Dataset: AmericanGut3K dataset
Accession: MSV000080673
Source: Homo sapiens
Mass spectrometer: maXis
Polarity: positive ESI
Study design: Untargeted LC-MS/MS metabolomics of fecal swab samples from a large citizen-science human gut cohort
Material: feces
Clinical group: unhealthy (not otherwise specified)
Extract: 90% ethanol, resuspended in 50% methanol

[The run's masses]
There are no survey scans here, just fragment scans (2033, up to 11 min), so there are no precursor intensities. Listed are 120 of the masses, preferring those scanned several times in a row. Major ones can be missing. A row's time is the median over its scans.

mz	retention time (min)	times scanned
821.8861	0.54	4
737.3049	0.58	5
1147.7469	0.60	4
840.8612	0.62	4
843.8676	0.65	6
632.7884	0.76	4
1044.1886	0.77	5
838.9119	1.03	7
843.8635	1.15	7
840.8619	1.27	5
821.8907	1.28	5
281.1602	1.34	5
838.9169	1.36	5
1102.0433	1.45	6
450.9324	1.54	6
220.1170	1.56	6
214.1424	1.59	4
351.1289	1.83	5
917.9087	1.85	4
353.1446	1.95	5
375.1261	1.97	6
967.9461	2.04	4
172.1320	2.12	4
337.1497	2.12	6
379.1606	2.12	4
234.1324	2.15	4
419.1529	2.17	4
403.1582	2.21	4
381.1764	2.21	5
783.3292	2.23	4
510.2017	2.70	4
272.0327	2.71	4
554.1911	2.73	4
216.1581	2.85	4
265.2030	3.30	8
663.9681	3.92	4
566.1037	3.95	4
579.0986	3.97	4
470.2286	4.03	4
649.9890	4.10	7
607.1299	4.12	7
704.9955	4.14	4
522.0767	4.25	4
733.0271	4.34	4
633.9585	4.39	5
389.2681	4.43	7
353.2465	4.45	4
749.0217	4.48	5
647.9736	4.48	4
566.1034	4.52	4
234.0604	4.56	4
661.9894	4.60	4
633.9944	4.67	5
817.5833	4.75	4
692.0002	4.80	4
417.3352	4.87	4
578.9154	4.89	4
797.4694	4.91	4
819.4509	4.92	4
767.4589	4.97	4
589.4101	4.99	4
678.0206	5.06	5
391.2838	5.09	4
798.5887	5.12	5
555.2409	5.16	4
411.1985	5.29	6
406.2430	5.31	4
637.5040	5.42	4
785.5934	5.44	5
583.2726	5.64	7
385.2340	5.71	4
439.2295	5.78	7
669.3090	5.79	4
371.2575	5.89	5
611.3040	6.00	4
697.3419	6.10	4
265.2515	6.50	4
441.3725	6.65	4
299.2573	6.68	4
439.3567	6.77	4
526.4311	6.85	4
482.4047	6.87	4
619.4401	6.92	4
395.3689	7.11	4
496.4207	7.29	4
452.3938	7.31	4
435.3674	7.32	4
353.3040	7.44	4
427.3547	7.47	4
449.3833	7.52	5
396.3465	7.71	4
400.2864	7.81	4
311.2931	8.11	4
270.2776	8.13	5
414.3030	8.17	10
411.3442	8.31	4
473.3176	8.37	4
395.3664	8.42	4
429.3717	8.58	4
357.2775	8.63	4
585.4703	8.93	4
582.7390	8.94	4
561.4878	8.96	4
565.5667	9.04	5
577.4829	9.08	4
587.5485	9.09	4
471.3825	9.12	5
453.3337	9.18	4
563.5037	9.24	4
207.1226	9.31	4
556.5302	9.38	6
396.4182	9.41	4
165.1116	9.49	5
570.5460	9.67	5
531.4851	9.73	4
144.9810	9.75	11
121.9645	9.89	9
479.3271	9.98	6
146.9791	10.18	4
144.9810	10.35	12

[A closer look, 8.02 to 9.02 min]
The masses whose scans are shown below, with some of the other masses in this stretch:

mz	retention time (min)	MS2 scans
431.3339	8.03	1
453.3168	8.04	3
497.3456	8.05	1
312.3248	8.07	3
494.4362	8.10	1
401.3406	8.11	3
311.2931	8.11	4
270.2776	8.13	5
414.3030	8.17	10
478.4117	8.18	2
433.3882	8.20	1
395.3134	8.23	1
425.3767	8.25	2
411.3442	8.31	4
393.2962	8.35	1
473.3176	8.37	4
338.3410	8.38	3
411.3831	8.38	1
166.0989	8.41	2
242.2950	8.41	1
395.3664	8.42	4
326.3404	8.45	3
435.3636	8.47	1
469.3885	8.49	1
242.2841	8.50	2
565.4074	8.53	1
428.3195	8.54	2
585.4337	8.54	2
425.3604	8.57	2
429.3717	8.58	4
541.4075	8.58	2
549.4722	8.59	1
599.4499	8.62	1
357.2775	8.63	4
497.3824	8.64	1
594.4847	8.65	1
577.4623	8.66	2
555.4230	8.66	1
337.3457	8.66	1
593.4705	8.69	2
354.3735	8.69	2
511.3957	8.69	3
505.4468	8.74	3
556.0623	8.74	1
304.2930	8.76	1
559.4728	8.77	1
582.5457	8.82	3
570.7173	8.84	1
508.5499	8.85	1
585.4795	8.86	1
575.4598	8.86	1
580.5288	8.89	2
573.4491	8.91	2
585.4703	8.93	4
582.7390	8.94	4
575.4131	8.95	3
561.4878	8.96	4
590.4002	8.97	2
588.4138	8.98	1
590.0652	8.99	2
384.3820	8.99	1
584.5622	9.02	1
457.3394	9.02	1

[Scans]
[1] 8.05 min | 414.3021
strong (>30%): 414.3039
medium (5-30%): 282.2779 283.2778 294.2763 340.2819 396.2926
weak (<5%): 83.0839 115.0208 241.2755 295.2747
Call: Formula candidates: C23H44NO3S+ 0.60. If right, neutral C23H43NO3S, [M+H]+. Assuming C23H44NO3S+: assigned ions: 396.2926 C23H42NO2S+, 340.2819 C20H38NO3+, 294.2763 C19H36NO+, 282.2779 C18H36NO+, 115.0208 C5H7OS+, 83.0839 C6H11+. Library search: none.

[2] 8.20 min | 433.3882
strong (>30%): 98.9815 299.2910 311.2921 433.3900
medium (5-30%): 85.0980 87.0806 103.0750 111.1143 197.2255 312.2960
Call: By mass alone: 87.0806 C5H11O+. Formula: undetermined. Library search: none.

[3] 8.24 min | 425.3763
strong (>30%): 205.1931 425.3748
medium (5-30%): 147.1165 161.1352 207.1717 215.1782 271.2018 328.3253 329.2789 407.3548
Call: Tentative composition C30H49O+.

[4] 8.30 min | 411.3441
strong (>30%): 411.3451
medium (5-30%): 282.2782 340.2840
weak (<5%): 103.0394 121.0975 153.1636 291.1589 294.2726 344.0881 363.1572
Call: Tentative composition C25H47O4+. A better scan would help confirm this.

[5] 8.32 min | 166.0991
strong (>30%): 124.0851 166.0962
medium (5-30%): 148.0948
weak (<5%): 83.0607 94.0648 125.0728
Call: Ion C8H12N3O+, likely [M+H]+ of C8H11N3O; structure open. Confidence 0.86.
Peak assignments: m/z 83.0607 C4H7N2+ (C4H5NO lost); m/z 94.0648 C6H8N+ (C2H4N2O lost); m/z 124.0851 C6H10N3+ (C2H2O lost); m/z 166.0962 C8H12N3O+ (precursor)

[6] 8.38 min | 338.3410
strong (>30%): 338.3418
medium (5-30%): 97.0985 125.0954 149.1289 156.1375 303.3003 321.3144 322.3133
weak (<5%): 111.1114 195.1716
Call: Probably FA 22:1 amide, C22H43NO, as [M+H]+.

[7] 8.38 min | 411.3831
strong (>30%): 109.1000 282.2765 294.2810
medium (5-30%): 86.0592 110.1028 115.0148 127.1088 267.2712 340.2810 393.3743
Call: Tentative composition C26H51O3+. A better scan would help confirm this. Much of the strong signal is not assigned to this ion.

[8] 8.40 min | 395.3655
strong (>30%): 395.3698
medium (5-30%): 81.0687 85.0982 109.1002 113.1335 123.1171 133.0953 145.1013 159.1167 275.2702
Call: Formula candidates: C29H47+ 0.61. Assuming C29H47+: assigned ions: 275.2702 C20H35+, 159.1167 C12H15+, 145.1013 C11H13+, 123.1171 C9H15+, 109.1002 C8H13+, 81.0687 C6H9+. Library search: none.

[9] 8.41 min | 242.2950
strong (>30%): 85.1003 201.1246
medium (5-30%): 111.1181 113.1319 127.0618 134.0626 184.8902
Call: Formula: undetermined. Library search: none.

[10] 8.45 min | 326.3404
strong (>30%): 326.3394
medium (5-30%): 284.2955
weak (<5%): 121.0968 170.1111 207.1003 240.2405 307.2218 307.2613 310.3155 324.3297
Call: Tentative composition C21H44NO+.

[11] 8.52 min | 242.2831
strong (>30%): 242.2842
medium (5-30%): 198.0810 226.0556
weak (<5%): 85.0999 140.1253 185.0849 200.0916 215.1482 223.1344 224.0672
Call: Tentative composition C16H36N+.

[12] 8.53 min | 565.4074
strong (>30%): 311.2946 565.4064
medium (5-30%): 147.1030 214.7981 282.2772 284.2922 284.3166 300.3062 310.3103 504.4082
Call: Formula: undetermined. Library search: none.

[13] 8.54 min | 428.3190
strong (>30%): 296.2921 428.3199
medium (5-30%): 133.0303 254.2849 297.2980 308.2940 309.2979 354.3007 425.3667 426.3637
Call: Formula: undetermined. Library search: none.

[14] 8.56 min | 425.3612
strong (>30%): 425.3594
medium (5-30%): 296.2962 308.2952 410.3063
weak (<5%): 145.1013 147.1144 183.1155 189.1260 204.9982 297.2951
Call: Tentative composition C26H49O4+. A better scan would help confirm this.

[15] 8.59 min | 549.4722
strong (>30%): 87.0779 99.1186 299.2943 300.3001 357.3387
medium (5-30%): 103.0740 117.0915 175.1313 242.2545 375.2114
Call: Formula: undetermined. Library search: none.

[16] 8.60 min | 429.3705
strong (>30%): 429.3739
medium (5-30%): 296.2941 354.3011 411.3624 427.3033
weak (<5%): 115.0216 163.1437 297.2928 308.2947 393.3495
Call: Precursor loses 2 H2O to 393.3495. Formula: undetermined. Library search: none.

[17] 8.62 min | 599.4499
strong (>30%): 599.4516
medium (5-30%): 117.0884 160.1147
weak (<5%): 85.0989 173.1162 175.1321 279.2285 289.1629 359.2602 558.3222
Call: Tentative composition C34H63O8+. A better scan would help confirm this.

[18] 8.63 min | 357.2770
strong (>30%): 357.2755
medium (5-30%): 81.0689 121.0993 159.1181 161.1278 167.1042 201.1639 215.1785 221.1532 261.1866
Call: Tentative composition C24H37O2+.

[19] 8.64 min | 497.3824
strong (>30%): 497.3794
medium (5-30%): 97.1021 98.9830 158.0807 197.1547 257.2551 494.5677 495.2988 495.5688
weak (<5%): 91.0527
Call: By mass alone: 158.0807 C7H12NO3+. Formula: undetermined. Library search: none.

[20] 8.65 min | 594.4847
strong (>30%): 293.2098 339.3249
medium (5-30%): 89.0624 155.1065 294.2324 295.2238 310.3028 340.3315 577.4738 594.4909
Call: By mass alone: 155.1065 C9H15O2+. Formula: undetermined. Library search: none.

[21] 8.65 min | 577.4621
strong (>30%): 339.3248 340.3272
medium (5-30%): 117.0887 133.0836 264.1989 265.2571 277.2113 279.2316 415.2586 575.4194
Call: Tentative composition C32H65O8+. A better scan would help confirm this. Confidence 0.73.
Peak assignments: m/z 279.2316 C18H31O2+; m/z 339.3248 C22H43O2+
Chance of each structure for C32H64O8 [M+H]+: CCCCCCCCCCCCCCCCCC(=O)OCCCCOCCOCCOCCOCCOCCO (0.10); CCCCCCCCC=CCCCCCCCCOCCOCCOCCOCCOCCOCCOCCO (0.03); something else (0.87)

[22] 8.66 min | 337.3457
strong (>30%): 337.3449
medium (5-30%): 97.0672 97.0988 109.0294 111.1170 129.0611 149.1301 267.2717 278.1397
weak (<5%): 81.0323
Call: Tentative composition C23H45O+. A better scan would help confirm this.

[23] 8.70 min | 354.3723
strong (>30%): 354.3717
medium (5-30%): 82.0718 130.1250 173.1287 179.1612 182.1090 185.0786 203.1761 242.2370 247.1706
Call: Tentative composition C23H48NO+. A better scan would help confirm this.

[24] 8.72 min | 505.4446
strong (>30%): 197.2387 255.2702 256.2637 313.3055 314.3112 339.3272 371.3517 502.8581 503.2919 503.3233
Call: Formula: undetermined. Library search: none.

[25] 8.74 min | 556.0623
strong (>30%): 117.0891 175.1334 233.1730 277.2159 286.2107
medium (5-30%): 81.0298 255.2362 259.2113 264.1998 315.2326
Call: Formula: undetermined. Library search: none.

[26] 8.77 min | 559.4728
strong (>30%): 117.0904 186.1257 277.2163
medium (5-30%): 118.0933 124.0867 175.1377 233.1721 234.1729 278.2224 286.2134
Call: Tentative composition C36H63O4+. A better scan would help confirm this.

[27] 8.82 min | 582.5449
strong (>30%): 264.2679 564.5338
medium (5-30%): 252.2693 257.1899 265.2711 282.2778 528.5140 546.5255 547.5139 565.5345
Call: A weak lead: Cer 36:1;O3, C36H71NO4, [M+H]+. A better scan would help confirm this. Confidence 0.69.
Peak assignments: m/z 257.1899 C18H25O+; m/z 264.2679 C18H34N+; m/z 282.2778 C18H36NO+; m/z 564.5338 C36H70NO3+ (H2O lost)

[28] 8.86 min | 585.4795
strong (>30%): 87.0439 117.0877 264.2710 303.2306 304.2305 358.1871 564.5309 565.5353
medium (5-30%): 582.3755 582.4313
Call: By mass alone: 87.0439 C4H7O2+. Formula: undetermined. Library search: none.

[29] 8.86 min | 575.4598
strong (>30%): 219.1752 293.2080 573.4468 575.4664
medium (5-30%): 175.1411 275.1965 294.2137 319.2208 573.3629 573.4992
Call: Formula: undetermined. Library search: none.

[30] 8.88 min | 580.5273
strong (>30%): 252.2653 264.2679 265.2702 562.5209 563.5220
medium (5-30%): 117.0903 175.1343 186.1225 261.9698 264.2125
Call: Ion formula C36H70NO4+; adduct and structure open. Confidence 0.99.
Peak assignments: m/z 117.0903 C6H13O2+; m/z 175.1343 C12H17N+•; m/z 252.2653 C17H34N+; m/z 264.2679 C18H34N+

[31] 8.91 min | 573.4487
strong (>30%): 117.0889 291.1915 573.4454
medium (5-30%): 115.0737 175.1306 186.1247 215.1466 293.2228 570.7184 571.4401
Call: Tentative composition C36H61O5+.

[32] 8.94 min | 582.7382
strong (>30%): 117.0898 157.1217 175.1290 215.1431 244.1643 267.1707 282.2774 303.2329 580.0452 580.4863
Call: By mass alone: 157.1217 C9H17O2+. Formula: undetermined. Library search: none.

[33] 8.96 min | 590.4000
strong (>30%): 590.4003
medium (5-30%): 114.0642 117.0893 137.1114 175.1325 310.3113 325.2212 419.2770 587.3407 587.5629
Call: Tentative composition C32H57NNaO7+. This ion alone may not settle the call.

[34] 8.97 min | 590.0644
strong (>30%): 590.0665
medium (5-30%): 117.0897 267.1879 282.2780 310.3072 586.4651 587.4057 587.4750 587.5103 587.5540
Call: Reads as inorganic or metal-containing ion. A better scan would help confirm this. Confidence 0.78.

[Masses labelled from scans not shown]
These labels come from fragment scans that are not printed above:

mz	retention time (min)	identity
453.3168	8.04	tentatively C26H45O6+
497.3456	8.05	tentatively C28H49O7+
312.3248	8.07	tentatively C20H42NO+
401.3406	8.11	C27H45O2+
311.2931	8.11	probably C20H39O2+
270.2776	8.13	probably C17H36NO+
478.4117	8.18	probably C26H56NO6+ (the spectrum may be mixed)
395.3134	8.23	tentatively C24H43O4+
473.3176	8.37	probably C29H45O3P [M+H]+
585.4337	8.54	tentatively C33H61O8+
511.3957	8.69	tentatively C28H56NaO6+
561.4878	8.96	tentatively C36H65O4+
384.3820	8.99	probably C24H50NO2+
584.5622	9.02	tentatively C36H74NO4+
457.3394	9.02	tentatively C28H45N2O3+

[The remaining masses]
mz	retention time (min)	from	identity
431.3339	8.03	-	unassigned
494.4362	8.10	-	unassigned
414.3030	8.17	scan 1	unassigned
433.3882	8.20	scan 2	unassigned
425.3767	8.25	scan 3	tentatively C30H49O+
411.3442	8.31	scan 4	tentatively C25H47O4+
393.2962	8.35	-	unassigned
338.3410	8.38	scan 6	likely FA 22:1 amide, C22H43NO [M+H]+, usually a lab contaminant
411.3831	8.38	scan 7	tentatively C26H51O3+ (the spectrum may be mixed)
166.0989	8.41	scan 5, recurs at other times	probably C8H11N3O [M+H]+ (perhaps background, or a peak's tail)
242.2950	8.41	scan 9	unassigned
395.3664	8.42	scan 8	unassigned
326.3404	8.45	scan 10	tentatively C21H44NO+
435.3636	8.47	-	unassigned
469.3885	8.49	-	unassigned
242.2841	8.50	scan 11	tentatively C16H36N+
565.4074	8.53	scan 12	unassigned
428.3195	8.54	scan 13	unassigned
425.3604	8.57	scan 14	tentatively C26H49O4+
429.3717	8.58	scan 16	unassigned
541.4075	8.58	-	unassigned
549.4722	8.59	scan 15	unassigned
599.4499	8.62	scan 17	tentatively C34H63O8+
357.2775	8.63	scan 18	tentatively C24H37O2+
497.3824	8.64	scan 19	unassigned
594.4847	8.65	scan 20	unassigned
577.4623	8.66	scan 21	tentatively C32H65O8+
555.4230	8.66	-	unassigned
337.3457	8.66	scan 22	tentatively C23H45O+
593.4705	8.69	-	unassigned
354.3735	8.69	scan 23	tentatively C23H48NO+
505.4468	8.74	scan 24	unassigned
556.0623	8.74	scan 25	unassigned
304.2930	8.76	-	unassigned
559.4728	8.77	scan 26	tentatively C36H63O4+
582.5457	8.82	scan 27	tentatively Cer 36:1;O3, C36H71NO4 [M+H]+
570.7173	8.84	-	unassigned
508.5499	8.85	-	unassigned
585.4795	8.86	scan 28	unassigned
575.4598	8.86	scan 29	unassigned
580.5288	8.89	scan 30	C36H70NO4+
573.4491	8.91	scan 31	tentatively C36H61O5+
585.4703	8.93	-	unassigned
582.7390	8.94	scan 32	unassigned
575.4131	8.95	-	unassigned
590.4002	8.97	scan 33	tentatively C32H57NNaO7+
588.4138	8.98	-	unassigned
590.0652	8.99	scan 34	probably an inorganic or metal-containing ion